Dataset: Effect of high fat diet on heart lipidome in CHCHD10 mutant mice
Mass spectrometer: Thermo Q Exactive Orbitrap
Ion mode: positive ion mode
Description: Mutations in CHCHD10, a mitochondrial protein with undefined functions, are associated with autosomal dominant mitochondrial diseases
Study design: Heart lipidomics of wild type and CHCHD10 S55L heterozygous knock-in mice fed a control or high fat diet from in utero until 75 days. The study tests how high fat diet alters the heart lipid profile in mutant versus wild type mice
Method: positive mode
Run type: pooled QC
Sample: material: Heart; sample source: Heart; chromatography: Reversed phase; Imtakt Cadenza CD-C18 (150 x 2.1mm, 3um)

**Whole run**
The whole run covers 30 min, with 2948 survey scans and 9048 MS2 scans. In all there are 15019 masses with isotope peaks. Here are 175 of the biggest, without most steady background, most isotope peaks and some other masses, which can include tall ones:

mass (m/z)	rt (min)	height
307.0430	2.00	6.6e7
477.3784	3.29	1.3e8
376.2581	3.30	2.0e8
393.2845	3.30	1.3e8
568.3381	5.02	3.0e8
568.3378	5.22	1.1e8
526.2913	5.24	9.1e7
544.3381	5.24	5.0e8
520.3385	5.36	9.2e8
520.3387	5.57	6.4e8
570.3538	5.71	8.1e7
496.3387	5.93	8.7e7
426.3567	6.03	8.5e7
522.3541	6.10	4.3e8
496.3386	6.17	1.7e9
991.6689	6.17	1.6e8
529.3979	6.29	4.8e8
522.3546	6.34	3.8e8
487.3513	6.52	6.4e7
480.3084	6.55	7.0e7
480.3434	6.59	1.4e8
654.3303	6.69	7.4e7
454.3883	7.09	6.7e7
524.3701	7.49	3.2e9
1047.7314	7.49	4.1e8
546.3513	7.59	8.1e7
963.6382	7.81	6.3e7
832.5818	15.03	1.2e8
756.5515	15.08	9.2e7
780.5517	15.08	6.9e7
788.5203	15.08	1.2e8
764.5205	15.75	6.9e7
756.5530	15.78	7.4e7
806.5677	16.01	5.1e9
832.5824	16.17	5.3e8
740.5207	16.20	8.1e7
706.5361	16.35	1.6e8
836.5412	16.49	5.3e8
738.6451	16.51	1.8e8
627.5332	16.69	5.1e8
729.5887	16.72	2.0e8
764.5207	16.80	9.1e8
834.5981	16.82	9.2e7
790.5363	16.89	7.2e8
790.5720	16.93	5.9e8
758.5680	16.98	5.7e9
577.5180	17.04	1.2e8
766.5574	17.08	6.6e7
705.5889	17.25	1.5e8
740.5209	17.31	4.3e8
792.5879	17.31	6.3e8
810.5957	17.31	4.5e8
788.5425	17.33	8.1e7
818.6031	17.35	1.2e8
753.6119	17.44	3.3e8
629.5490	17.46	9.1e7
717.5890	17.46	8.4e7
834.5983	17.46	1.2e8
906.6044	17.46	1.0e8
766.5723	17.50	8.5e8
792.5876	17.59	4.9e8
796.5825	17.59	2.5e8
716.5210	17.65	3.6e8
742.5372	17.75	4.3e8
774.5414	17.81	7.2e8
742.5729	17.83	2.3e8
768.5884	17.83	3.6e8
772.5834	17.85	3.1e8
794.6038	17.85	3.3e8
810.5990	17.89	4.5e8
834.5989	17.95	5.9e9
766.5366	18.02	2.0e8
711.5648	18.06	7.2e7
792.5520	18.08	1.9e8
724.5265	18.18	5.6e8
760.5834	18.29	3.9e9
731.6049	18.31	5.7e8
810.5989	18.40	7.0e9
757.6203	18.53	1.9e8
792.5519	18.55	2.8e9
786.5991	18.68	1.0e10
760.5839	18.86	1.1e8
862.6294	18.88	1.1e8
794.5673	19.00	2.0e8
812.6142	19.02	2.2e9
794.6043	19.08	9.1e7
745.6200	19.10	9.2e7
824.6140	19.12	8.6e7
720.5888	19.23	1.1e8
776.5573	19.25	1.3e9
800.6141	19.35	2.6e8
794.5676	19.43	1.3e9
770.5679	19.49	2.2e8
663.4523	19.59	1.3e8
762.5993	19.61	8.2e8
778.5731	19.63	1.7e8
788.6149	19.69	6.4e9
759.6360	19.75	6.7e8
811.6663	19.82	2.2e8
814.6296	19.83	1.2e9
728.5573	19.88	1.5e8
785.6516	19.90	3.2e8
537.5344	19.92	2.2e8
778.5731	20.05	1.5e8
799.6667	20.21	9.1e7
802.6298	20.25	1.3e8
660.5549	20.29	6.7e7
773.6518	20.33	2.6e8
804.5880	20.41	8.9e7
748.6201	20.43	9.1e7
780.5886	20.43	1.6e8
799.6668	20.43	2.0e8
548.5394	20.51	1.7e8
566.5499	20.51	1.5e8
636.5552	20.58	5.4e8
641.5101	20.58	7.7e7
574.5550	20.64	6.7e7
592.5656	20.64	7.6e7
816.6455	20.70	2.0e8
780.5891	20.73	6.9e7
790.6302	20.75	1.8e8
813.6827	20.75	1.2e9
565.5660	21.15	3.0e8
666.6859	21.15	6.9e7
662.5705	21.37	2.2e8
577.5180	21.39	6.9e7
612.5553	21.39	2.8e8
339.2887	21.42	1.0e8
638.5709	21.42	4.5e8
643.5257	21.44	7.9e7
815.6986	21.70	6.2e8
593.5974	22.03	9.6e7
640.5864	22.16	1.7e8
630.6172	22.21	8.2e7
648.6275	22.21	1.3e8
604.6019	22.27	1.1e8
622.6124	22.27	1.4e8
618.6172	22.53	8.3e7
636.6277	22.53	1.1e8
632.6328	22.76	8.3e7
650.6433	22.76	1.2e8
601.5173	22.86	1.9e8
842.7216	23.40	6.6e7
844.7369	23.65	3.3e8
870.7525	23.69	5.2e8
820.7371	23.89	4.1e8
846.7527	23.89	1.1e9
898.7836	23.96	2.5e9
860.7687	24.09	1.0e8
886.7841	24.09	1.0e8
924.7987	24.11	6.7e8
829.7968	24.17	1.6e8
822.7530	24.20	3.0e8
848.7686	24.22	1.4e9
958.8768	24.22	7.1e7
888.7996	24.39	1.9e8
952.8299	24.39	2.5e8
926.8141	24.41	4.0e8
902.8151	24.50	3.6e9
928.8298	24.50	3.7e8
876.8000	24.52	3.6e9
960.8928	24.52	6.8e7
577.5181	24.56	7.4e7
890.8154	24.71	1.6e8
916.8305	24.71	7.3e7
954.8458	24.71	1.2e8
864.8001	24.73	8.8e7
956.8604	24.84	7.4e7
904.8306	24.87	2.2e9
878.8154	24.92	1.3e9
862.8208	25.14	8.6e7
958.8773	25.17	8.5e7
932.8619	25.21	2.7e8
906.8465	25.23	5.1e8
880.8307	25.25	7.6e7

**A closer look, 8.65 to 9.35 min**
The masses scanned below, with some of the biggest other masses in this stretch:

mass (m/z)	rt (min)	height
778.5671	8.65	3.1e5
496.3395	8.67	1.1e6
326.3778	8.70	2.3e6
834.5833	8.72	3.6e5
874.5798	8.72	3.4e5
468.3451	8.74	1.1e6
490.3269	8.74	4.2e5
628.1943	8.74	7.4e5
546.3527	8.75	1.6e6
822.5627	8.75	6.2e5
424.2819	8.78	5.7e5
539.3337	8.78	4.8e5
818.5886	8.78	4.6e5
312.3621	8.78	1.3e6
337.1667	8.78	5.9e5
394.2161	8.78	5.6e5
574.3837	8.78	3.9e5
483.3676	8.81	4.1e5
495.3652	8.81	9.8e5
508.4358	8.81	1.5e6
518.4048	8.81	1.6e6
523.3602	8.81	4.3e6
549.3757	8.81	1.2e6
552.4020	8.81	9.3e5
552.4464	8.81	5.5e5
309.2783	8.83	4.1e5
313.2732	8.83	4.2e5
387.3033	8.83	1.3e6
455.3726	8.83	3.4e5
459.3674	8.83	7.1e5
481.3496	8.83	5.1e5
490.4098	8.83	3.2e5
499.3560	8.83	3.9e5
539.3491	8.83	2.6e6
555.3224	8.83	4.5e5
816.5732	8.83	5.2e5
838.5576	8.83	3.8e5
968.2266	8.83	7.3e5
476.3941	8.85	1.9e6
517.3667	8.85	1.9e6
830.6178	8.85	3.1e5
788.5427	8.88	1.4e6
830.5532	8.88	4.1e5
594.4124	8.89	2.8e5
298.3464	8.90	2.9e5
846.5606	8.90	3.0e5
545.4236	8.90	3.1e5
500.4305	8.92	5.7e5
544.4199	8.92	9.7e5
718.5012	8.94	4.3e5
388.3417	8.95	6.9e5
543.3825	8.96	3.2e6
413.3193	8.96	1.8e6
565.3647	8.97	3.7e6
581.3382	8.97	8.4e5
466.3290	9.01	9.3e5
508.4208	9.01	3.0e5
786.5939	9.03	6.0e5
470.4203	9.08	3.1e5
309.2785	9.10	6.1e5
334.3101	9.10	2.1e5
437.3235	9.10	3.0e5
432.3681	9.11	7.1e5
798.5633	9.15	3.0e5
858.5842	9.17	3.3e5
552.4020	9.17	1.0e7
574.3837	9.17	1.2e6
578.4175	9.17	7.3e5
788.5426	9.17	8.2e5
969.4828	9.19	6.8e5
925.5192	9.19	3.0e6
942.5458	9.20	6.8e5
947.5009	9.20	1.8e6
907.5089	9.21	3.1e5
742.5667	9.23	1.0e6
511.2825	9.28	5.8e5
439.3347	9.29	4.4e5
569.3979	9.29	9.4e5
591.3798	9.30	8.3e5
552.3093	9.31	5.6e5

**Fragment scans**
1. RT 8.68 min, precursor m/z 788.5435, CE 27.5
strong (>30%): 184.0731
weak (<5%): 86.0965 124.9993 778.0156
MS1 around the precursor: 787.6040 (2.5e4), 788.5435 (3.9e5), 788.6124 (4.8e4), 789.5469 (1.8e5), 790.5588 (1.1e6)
Likely the lipid PS 36:2 (C42H78NO10P, [M+H]+). Estimated probability 0.84.

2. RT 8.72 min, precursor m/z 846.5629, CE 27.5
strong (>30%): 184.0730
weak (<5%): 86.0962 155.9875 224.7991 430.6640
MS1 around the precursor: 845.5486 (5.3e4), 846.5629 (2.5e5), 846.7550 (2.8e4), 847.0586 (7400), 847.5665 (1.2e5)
Tentatively CCCCCc1oc(CCCCCCCCC(=O)OCC(COP(=O)([O-])OCC[N+](C)(C)C)OC(=O)CCCC=CCC=CCC=CC=CC(O)CCCCC)c(C)c1C or a related isomer (C48H82NO10P, [M+H-H2O]+). Estimated probability 0.51.

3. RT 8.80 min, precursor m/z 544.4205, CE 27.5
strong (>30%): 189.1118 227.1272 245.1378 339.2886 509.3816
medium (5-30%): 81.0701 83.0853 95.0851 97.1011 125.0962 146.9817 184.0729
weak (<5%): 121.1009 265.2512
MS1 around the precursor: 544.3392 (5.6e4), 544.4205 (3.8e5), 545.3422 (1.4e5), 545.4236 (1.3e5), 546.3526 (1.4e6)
Ion formula probably C30H58NO7+.
Annotated peaks: 81.0701 = C6H9+; 83.0853 = C6H11+; 95.0851 = C7H11+; 97.1011 = C7H13+; 121.1009 = C9H13+; 125.0962 = C8H13O+; 189.1118 = C9H17O4+; 227.1272 = C12H19O4+; 245.1378 = C12H21O5+; 339.2886 = C21H39O3+; 509.3816 = C30H53O6+ (H2O + NH3 lost)

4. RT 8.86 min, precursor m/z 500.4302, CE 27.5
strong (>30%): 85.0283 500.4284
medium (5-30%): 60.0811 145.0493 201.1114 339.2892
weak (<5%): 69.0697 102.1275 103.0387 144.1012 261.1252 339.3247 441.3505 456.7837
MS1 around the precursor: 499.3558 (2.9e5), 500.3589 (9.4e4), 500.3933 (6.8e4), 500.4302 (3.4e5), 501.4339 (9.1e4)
Fragments are those of a acylcarnitine. Mass fits CAR 22:0;O, C29H57NO5, as [M+H]+. Only the carbons, unsaturation and extra oxygens of the chain are known.
Annotated peaks: 60.0811 = C3H10N+; 85.0283 = C4H5O2+; 102.1275 = C6H16N+; 145.0493 = C6H9O4+; 201.1114 = C10H17O4+; 339.2892 = C21H39O3+; 500.4284 = C29H58NO5+ (precursor)

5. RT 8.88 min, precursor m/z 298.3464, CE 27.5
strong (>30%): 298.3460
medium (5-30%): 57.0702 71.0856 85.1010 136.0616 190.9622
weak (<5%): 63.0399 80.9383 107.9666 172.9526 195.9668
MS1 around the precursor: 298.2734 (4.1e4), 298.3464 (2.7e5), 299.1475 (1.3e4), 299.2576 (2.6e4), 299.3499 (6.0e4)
Formula candidates: C20H44N+ 0.85. Assuming C20H44N+: assigned ions: 85.1010 C6H13+, 71.0856 C5H11+, 57.0702 C4H9+. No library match.

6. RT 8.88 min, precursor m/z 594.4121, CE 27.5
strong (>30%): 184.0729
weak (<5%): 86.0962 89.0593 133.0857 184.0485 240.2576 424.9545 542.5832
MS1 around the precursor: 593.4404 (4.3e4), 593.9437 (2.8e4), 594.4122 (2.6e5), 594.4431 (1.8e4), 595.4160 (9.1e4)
Likely the lipid PC 22:0 (C30H60NO8P, [M+H]+). Estimated probability 0.72.

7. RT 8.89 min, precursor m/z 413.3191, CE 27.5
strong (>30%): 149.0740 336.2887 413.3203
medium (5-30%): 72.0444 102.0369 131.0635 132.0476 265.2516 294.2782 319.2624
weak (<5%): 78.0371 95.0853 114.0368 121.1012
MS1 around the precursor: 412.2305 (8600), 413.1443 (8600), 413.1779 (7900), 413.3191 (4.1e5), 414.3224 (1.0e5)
Likely formula C23H44N2O2S ([M+H]+, ion C23H45N2O2S+). Estimated probability 0.89.
Annotated peaks: 72.0444 = C3H6NO+; 95.0853 = C7H11+; 102.0369 = C4H8NS+; 114.0368 = C5H8NS+; 131.0635 = C5H11N2S+; 132.0476 = C5H10NOS+; 149.0740 = C5H13N2OS+; 265.2516 = C18H33O+; 294.2782 = C19H36NO+; 319.2624 = C21H35O2+; 336.2887 = C21H38NO2+ (C2H7NS lost); 413.3203 = C23H45N2O2S+ (precursor)
Chance of each structure for C23H44N2O2S [M+H]+: CCCCCCCCC=CCCCCCCCC(=O)NCCC(=O)NCCS (in silico): 0.18; not listed: 0.82

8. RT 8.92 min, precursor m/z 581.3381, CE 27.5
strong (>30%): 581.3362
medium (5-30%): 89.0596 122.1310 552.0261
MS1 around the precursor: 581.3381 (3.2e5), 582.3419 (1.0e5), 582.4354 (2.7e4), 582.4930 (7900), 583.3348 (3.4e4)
Ion formula C29H54KN2O5S+; adduct and structure open. Another ion of the same compound would help confirm this.

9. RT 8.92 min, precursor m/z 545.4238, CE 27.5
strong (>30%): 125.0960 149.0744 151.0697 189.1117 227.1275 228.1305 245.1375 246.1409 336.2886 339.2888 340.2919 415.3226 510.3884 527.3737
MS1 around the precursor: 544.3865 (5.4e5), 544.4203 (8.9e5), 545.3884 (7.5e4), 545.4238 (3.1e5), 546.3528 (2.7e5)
Ion formula probably C30H58NO7+. The selected precursor is its M+1 isotope peak. Estimated probability 0.84.

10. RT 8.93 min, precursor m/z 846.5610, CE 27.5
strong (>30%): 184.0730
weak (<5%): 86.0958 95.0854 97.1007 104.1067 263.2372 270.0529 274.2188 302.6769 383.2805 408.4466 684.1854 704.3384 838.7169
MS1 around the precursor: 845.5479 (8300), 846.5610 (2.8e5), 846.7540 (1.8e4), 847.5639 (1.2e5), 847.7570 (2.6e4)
Likely the lipid PC 40:8;O (C48H80NO9P, [M+H]+). Estimated probability 0.71.

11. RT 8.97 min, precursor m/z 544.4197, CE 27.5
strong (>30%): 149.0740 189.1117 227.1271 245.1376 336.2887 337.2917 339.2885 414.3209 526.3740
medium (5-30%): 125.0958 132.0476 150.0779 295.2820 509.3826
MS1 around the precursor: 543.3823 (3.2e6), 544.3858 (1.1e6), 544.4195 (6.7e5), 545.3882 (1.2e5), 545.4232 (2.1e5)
Ion formula C30H58NO7+; adduct and structure open. A better scan would help confirm this. Estimated probability 0.98. The spectrum may be mixed.
Annotated peaks: 125.0958 = C8H13O+; 189.1117 = C9H17O4+; 227.1271 = C12H19O4+; 245.1376 = C12H21O5+; 336.2887 = C21H38NO2+; 339.2885 = C21H39O3+; 414.3209 = C23H44NO5+; 509.3826 = C30H53O6+ (H2O + NH3 lost)

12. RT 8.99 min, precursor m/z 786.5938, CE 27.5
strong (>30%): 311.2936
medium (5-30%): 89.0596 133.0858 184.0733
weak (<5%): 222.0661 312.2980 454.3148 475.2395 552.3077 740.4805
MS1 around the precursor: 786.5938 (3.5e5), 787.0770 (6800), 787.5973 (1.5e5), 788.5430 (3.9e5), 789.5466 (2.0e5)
Tentatively CCCCCCCCCCCCCCCCCC(=O)OCCOCCOCCOCCOCCOCCOCCOCCOCCOCCOCCO or a related isomer (C40H80O13, [M+NH4]+). Estimated probability 0.66.
Annotated peaks: 89.0596 = C4H9O2+; 133.0858 = C6H13O3+; 311.2936 = C20H39O2+

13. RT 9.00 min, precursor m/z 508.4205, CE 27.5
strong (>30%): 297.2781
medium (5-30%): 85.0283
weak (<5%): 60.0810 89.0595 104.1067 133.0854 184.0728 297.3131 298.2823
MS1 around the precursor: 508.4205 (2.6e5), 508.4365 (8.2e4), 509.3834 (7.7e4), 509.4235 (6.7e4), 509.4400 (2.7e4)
Small ions: 85.0283 C4H5O2+. Formula candidates: C27H58NO7+ 0.12. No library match.

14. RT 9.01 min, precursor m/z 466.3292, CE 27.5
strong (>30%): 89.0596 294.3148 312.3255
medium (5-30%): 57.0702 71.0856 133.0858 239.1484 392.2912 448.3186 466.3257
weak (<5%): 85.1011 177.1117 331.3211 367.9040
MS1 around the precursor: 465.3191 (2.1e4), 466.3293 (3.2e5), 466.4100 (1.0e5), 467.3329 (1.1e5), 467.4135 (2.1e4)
Likely formula C23H48NO6P ([M+H]+, ion C23H49NO6P+). Estimated probability 0.79.
Annotated peaks: 57.0702 = C4H9+; 71.0856 = C5H11+; 85.1011 = C6H13+; 294.3148 = C20H40N+; 312.3255 = C20H42NO+; 392.2912 = C20H43NO4P+ (C3H6O2 lost); 448.3186 = C23H47NO5P+ (H2O lost); 466.3257 = C23H49NO6P+ (precursor)
Chance of each structure for C23H48NO6P [M+H]+: CCCCCCCCC=CCCCCCCCCC(CN)OP(=O)(O)OCC(O)CO: 0.04; CCCCCCCCC=CCCCCCCCCNCCOP(=O)(O)OCC(O)CO (in silico): 0.04; not listed: 0.92

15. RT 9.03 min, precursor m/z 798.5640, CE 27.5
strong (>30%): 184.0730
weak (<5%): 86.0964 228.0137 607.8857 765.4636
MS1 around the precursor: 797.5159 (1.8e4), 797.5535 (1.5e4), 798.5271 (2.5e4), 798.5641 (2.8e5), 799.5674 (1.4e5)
Likely the lipid PC 36:4;O (C44H80NO9P, [M+H]+). Estimated probability 0.81.

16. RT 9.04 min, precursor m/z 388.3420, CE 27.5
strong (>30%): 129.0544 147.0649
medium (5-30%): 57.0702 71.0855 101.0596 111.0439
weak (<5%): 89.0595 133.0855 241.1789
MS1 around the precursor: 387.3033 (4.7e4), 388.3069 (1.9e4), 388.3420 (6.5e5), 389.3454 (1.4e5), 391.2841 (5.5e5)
[M+NH4]+ of C22H42O4; best candidate, uncertain: Di(2-ethylhexyl) adipate, CCCCC(CC)COC(=O)CCCCC(=O)OCC(CC)CCCC. Estimated probability 0.57. Likely class: Fatty Acyls.
Annotated peaks: 57.0702 = C4H9+; 71.0855 = C5H11+; 101.0596 = C5H9O2+; 111.0439 = C6H7O2+; 129.0544 = C6H9O3+; 147.0649 = C6H11O4+
Chance of each structure for C22H42O4 [M+NH4]+: Di(2-ethylhexyl) adipate, CCCCC(CC)COC(=O)CCCCC(=O)OCC(CC)CCCC: 0.57; not listed: 0.43

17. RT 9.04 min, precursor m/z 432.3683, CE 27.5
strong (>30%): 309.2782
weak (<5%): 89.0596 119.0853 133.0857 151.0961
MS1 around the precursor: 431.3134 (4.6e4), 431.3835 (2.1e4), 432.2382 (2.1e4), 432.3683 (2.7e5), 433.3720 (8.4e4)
Ion formula probably C24H50NO5+. A better scan would help confirm this. Some main peaks are unassigned, so the spectrum may be mixed.

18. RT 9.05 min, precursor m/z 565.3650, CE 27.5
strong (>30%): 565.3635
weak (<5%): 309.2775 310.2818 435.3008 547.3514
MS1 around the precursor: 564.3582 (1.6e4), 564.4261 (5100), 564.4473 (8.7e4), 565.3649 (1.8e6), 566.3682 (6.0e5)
Elutes with scan 8, and the two masses fit one molecule, C29H54N2O5S, as [M+K]+ there and [M+Na]+ here. That would make the ion C29H54N2NaO5S+.
Annotated peaks: 309.2775 = C20H37O2+; 435.3008 = C23H44N2NaO2S+; 547.3514 = C29H52N2NaO4S+ (H2O lost); 565.3635 = C29H54N2NaO5S+ (precursor)

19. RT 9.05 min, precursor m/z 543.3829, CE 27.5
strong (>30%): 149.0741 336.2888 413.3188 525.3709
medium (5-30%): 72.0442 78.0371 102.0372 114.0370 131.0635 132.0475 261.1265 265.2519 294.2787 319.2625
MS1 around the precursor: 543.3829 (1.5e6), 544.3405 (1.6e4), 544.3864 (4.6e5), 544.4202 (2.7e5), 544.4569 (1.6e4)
Elutes with scan 18, and the two masses fit one molecule, C29H54N2O5S, as [M+Na]+ there and [M+H]+ here. The ion is then C29H55N2O5S+.
Annotated peaks: 72.0442 = C3H6NO+; 78.0371 = C2H8NS+; 102.0372 = C4H8NS+; 114.0370 = C5H8NS+; 131.0635 = C5H11N2S+; 132.0475 = C5H10NOS+; 149.0741 = C5H13N2OS+; 265.2519 = C18H33O+; 294.2787 = C19H36NO+; 319.2625 = C21H35O2+; 336.2888 = C21H38NO2+; 413.3188 = C23H45N2O2S+; 525.3709 = C29H53N2O4S+ (H2O lost)
Chance of each structure for C29H54N2O5S [M+H]+: CCCCCCCCC=CCCCCCCCC(=O)SCCNC(=O)CCNC(=O)C(O)C(C)(C)CO (in silico): 0.17; not listed: 0.83

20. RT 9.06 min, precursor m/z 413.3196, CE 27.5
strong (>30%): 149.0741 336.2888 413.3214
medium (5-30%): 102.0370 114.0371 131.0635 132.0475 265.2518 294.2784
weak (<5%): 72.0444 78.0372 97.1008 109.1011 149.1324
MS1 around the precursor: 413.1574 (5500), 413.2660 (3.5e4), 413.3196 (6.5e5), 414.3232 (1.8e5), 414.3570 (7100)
Likely formula C23H44N2O2S ([M+H]+, ion C23H45N2O2S+). Estimated probability 0.89.
Annotated peaks: 72.0444 = C3H6NO+; 78.0372 = C2H8NS+; 102.0370 = C4H8NS+; 114.0371 = C5H8NS+; 131.0635 = C5H11N2S+; 132.0475 = C5H10NOS+; 149.0741 = C5H13N2OS+; 265.2518 = C18H33O+; 294.2784 = C19H36NO+; 336.2888 = C21H38NO2+ (C2H7NS lost); 413.3214 = C23H45N2O2S+ (precursor)
Chance of each structure for C23H44N2O2S [M+H]+: CCCCCCCCC=CCCCCCCCC(=O)NCCC(=O)NCCS (in silico): 0.18; not listed: 0.82

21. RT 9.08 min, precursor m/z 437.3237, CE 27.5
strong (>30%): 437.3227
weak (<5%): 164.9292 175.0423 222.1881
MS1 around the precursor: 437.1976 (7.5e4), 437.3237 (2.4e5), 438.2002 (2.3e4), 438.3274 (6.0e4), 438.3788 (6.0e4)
Ion formula probably C24H46NaO5+. Another ion of the same compound would help confirm this.

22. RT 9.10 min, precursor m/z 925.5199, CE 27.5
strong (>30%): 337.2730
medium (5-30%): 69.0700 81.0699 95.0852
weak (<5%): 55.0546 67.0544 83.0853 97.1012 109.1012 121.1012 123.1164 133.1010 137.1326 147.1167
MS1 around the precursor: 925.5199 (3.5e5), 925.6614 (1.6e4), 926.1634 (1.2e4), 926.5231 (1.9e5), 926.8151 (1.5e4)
Tentatively CCCCCC=CCC=CCCCCCCCC(=O)OCC(O)COP(=O)(O)OCC(O)COP(=O)(O)OCC(O)COC(=O)CCCCCCCC=CCC=CCCCCC or a related isomer (C45H82O15P2, [M+H]+). Estimated probability 0.66.
Annotated peaks: 67.0544 = C5H7+; 69.0700 = C5H9+; 81.0699 = C6H9+; 95.0852 = C7H11+; 337.2730 = C21H37O3+

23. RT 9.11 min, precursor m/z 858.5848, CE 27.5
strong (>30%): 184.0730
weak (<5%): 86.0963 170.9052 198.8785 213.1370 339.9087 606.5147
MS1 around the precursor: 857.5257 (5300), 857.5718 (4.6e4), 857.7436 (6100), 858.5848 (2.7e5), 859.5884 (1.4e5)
Tentatively CCCCCC=CCC(O)C(O)CCCCCCCC(=O)OCC(COP(=O)([O-])OCC[N+](C)(C)C)OC(=O)CCCCCCCCc1oc(CCCCC)c(C)c1C or a related isomer (C46H84NO11P, [M+H]+). Estimated probability 0.50.

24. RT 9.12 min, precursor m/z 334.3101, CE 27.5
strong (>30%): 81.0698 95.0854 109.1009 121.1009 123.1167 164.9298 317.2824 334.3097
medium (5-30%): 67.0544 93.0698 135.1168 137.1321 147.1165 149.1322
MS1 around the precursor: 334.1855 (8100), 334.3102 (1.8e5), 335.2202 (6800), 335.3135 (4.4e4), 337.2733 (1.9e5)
Ion formula C22H40NO+; adduct and structure open. Estimated probability 1.00.
Annotated peaks: 67.0544 = C5H7+; 81.0698 = C6H9+; 93.0698 = C7H9+; 95.0854 = C7H11+; 109.1009 = C8H13+; 121.1009 = C9H13+; 123.1167 = C9H15+; 135.1168 = C10H15+; 137.1321 = C10H17+; 147.1165 = C11H15+; 149.1322 = C11H17+; 317.2824 = C22H37O+ (NH3 lost); 334.3097 = C22H40NO+ (precursor)

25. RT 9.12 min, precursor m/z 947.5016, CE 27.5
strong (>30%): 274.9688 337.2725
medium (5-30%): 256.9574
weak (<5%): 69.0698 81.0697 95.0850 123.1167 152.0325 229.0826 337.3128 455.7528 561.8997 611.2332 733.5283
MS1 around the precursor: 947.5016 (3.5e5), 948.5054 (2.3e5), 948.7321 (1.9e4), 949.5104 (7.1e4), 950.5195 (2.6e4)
Comes out with scan 22, and together they fit one molecule, C45H82O15P2, as [M+H]+ there and [M+Na]+ here. Tentatively CCCCCC=CCC=CCCCCCCCC(=O)OCC(O)COP(=O)(O)OCC(O)COP(=O)(O)OCC(O)COC(=O)CCCCCCCC=CCC=CCCCCC or a related isomer (C45H82O15P2, [M+Na]+). Estimated probability 0.63.
Annotated peaks: 81.0697 = C6H9+; 95.0850 = C7H11+; 256.9574 = C3H8NaO8P2+; 274.9688 = C3H10NaO9P2+; 337.2725 = C21H37O3+

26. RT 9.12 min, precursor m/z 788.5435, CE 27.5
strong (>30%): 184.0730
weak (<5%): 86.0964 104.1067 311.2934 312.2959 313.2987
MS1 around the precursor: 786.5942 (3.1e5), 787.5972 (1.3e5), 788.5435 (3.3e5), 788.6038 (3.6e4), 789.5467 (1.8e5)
Likely the lipid PS 36:2 (C42H78NO10P, [M+H]+). Estimated probability 0.83.

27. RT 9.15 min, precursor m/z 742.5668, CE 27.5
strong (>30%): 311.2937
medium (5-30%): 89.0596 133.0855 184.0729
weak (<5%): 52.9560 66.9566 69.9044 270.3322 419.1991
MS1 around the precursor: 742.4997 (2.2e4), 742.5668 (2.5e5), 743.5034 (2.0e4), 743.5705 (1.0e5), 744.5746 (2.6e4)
Tentatively CCCCCCCCCCCCCCCCCC(=O)OCCOCCOCCOCCOCCOCCOCCOCCOCCOCCO or a related isomer (C38H76O12, [M+NH4]+). Estimated probability 0.60.
Annotated peaks: 89.0596 = C4H9O2+; 133.0855 = C6H13O3+; 311.2937 = C20H39O2+

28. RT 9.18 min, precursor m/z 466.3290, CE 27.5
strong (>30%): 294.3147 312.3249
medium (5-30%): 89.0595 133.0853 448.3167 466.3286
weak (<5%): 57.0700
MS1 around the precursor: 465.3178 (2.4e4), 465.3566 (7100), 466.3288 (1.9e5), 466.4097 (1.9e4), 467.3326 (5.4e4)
Likely formula C23H48NO6P ([M+H]+, ion C23H49NO6P+). Estimated probability 0.80.
Annotated peaks: 57.0700 = C4H9+; 294.3147 = C20H40N+; 312.3249 = C20H42NO+; 448.3167 = C23H47NO5P+ (H2O lost); 466.3286 = C23H49NO6P+ (precursor)
Chance of each structure for C23H48NO6P [M+H]+: CCCCCCCCC=CCCCCCCCCC(CN)OP(=O)(O)OCC(O)CO: 0.04; CCCCCCCCC=CCCCCCCCCNCCOP(=O)(O)OCC(O)CO (in silico): 0.04; not listed: 0.92

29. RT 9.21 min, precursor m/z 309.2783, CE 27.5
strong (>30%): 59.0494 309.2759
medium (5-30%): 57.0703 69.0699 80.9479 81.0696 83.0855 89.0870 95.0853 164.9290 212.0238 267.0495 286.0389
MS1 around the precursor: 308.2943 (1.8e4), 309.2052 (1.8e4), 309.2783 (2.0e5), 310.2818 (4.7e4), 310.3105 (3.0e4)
Formula candidates: C20H37O2+ 0.72. If right, neutral C20H36O2, [M+H]+. Assuming C20H37O2+: fragment formulas: 95.0853 C7H11+, 83.0855 C6H11+, 81.0696 C6H9+, 69.0699 C5H9+, 59.0494 C3H7O+, 57.0703 C4H9+. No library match.

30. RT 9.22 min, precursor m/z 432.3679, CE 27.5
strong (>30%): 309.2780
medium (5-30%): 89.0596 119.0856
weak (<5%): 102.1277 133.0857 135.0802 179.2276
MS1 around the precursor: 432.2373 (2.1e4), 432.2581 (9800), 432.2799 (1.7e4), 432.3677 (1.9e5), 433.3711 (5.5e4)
Likely formula C24H46O5 ([M+NH4]+, ion C24H50NO5+). Some main peaks are unassigned, so the spectrum may be mixed.

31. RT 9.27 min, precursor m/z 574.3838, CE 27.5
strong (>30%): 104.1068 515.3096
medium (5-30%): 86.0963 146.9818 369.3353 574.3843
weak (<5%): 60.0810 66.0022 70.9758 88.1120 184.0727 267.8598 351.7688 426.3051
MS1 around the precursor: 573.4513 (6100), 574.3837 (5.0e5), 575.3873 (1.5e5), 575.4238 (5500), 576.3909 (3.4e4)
Likely formula C28H58NO7P ([M+Na]+, ion C28H58NNaO7P+). Estimated probability 0.99.
Annotated peaks: 86.0963 = C5H12N+; 104.1068 = C5H14NO+; 146.9818 = C2H5NaO4P+; 369.3353 = C23H45O3+; 515.3096 = C25H49NaO7P+ (C3H9N lost); 574.3843 = C28H58NNaO7P+ (precursor)

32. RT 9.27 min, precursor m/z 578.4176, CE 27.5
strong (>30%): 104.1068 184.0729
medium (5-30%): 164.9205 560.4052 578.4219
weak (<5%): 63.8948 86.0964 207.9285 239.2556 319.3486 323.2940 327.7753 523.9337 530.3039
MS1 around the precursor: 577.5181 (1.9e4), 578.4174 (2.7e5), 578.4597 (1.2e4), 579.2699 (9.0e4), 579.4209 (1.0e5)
Level 3: LPC 22:1 | C30H60NO7P | [M+H]+. Double-bond position and branching are not determined.
Annotated peaks: 86.0964 = C5H12N+; 104.1068 = C5H14NO+; 323.2940 = C21H39O2+; 560.4052 = C30H59NO6P+ (H2O lost); 578.4219 = C30H61NO7P+ (precursor)

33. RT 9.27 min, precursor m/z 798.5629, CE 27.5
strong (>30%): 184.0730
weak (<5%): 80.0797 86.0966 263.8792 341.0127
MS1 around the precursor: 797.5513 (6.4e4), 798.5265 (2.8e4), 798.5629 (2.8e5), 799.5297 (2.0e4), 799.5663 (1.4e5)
Likely formula C44H80NO9P ([M+H]+, ion C44H81NO9P+). Estimated probability 0.81. Likely class: Glycerophospholipids.

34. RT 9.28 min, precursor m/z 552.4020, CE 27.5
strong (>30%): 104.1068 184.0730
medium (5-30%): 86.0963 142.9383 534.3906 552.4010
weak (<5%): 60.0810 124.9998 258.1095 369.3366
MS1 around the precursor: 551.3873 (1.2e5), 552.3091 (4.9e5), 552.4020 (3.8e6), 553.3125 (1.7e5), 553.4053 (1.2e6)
Elutes with scan 31, and the two masses fit one molecule, C28H58NO7P, as [M+Na]+ there and [M+H]+ here. [M+H]+ of LPC 20:0, C28H58NO7P (rule-based lipid annotation).
Annotated peaks: 86.0963 = C5H12N+; 104.1068 = C5H14NO+; 534.3906 = C28H57NO6P+ (H2O lost); 552.4010 = C28H59NO7P+ (precursor)

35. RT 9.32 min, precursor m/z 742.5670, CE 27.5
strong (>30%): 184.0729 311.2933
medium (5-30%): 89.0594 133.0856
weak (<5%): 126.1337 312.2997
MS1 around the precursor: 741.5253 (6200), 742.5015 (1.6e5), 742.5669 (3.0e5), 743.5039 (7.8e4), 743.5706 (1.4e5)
Small ions: 133.0856 C6H13O3+, 89.0594 C4H9O2+. Often a marker: 89.0594 (polyethylene glycol unit); isomers are possible. No confident formula. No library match.

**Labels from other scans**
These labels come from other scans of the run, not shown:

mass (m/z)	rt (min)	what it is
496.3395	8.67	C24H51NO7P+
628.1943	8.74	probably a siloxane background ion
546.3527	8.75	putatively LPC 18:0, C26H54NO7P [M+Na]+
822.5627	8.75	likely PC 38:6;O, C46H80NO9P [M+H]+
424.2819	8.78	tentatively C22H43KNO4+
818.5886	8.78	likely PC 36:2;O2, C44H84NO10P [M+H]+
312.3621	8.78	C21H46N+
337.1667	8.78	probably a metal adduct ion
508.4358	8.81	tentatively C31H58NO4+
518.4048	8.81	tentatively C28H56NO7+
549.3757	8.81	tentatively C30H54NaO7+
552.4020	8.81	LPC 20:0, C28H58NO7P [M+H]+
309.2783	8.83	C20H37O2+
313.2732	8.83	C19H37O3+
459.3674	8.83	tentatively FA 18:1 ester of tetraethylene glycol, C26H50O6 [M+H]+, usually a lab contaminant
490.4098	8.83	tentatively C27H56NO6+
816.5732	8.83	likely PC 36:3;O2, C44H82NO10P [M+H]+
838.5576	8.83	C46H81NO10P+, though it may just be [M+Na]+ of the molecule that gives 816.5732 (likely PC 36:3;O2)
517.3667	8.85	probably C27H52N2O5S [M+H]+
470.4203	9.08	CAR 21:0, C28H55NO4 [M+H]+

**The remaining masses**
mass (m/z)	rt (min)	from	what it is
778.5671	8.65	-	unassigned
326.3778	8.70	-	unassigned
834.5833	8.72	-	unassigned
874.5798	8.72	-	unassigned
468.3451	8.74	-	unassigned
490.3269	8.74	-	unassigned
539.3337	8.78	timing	probably [M+K]+ of the molecule that gives 518.4048 (tentatively C28H52O7)
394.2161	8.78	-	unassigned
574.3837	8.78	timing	probably [M+Na]+ of the molecule that gives 552.4020 (LPC 20:0)
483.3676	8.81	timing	probably [M+H-H2O]+ of the molecule that gives 518.4048 (tentatively C28H52O7)
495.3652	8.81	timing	probably [M+Na]+ of the molecule that gives 490.4098 (tentatively C27H52O6)
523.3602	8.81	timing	probably [M+Na]+ of the molecule that gives 518.4048 (tentatively C28H52O7)
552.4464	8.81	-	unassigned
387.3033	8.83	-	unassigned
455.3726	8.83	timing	probably [M+H-H2O]+ of the molecule that gives 490.4098 (tentatively C27H52O6)
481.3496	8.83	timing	probably [M+Na]+ of the molecule that gives 459.3674 (tentatively FA 18:1 ester of tetraethylene glycol), usually a lab contaminant
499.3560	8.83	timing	probably [M+H-H2O]+ of the molecule that gives 517.3667 (C27H52N2O5S)
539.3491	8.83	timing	probably [M+Na]+ of the molecule that gives 517.3667 (C27H52N2O5S)
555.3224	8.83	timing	probably [M+K]+ of the molecule that gives 517.3667 (C27H52N2O5S)
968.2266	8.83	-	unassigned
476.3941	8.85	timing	probably [M+NH4]+ of the molecule that gives 459.3674 (tentatively FA 18:1 ester of tetraethylene glycol), usually a lab contaminant
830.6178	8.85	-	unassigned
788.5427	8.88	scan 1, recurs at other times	likely PS 36:2, C42H78NO10P [M+H]+ (perhaps background, or a peak's tail)
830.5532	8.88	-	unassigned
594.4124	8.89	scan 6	likely PC 22:0, C30H60NO8P [M+H]+
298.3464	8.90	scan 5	unassigned
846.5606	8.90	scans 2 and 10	likely PC 40:8;O, C48H80NO9P [M+H]+
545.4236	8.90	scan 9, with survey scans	probably an isotope peak of 544.4199
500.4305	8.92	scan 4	CAR 22:0;O, C29H57NO5 [M+H]+
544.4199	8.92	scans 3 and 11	tentatively C30H58NO7+
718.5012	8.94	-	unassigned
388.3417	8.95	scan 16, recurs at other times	tentatively Di(2-ethylhexyl) adipate, C22H42O4 [M+NH4]+, usually a lab contaminant (perhaps background, or a peak's tail)
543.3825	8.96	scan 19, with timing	probably [M+H]+ of the molecule that gives 565.3647 (C29H54N2O5S)
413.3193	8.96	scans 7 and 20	probably C23H44N2O2S [M+H]+
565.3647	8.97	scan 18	probably C29H54N2O5S [M+Na]+
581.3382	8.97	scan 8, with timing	probably [M+K]+ of the molecule that gives 565.3647 (C29H54N2O5S)
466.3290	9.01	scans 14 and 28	probably C23H48NO6P [M+H]+
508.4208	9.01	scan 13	unassigned
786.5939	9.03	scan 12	tentatively CCCCCCCCCCCCCCCCCC(=O)OCCOCCOCCOCCOCCOCCOCCOCCOCCOCCOCCO or an isomer, C40H80O13 [M+NH4]+, usually a lab contaminant
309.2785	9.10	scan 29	unassigned
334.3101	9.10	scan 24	C22H40NO+
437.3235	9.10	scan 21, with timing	probably [M+Na]+ of the molecule that gives 432.3681 (C24H46O5)
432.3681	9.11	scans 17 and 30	probably C24H46O5 [M+NH4]+ (the spectrum may be mixed)
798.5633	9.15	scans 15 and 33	likely PC 36:4;O, C44H80NO9P [M+H]+
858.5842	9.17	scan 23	tentatively CCCCCC=CCC(O)C(O)CCCCCCCC(=O)OCC(COP(=O)([O-])OCC[N+](C)(C)C)OC(=O)CCCCCCCCc1oc(CCCCC)c(C)c1C or an isomer, C46H84NO11P [M+H]+
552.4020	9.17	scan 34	LPC 20:0, C28H58NO7P [M+H]+
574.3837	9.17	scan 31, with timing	probably [M+Na]+ of the molecule that gives 552.4020 (LPC 20:0)
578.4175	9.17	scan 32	LPC 22:1, C30H60NO7P [M+H]+
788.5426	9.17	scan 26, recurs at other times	likely PS 36:2, C42H78NO10P [M+H]+ (perhaps background, or a peak's tail)
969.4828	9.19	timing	probably [M+2Na-H]+ of the molecule that gives 925.5192 (C45H82O15P2)
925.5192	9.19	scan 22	tentatively CCCCCC=CCC=CCCCCCCCC(=O)OCC(O)COP(=O)(O)OCC(O)COP(=O)(O)OCC(O)COC(=O)CCCCCCCC=CCC=CCCCCC or an isomer, C45H82O15P2 [M+H]+
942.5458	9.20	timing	probably [M+NH4]+ of the molecule that gives 925.5192 (C45H82O15P2)
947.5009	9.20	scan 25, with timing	probably [M+Na]+ of the molecule that gives 925.5192 (C45H82O15P2)
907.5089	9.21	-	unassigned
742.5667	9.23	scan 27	tentatively CCCCCCCCCCCCCCCCCC(=O)OCCOCCOCCOCCOCCOCCOCCOCCOCCOCCO or an isomer, C38H76O12 [M+NH4]+, usually a lab contaminant
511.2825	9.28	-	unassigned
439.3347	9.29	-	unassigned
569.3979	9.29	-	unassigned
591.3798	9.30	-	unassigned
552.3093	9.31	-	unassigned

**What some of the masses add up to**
- At 8.81 min, 2 masses probably come from one molecule, LPC 20:0 (C28H58NO7P): 552.4020 [M+H]+ and 574.3837 [M+Na]+.
- At 8.81 min, 4 masses probably come from one molecule, C28H52O7: 518.4048 [M+NH4]+, 523.3602 [M+Na]+, 539.3337 [M+K]+ and 483.3676 [M+H-H2O]+.
- At 8.83 min, 3 masses probably come from one molecule, tentatively FA 18:1 ester of tetraethylene glycol (C26H50O6), usually a lab contaminant: 459.3674 [M+H]+, 481.3496 [M+Na]+ and 476.3941 [M+NH4]+.
- At 8.83 min, 3 masses probably come from one molecule, C27H52O6: 490.4098 [M+NH4]+, 495.3652 [M+Na]+ and 455.3726 [M+H-H2O]+.
- At 8.85 min, 4 masses probably come from one molecule, C27H52N2O5S: 517.3667 [M+H]+, 539.3491 [M+Na]+, 555.3224 [M+K]+ and 499.3560 [M+H-H2O]+.
- At 8.97 min, 3 masses probably come from one molecule, C29H54N2O5S: 565.3647 [M+Na]+, 543.3825 [M+H]+ and 581.3382 [M+K]+.
- At 9.11 min, 2 masses probably come from one molecule, C24H46O5: 432.3681 [M+NH4]+ and 437.3235 [M+Na]+.
- At 9.17 min, 2 masses probably come from one molecule, LPC 20:0 (C28H58NO7P): 552.4020 [M+H]+ and 574.3837 [M+Na]+.
- At 9.19 min, 4 masses probably come from one molecule, tentatively CCCCCC=CCC=CCCCCCCCC(=O)OCC(O)COP(=O)(O)OCC(O)COP(=O)(O)OCC(O)COC(=O)CCCCCCCC=CCC=CCCCCC or an isomer (C45H82O15P2): 925.5192 [M+H]+, 947.5009 [M+Na]+, 942.5458 [M+NH4]+ and 969.4828 [M+2Na-H]+.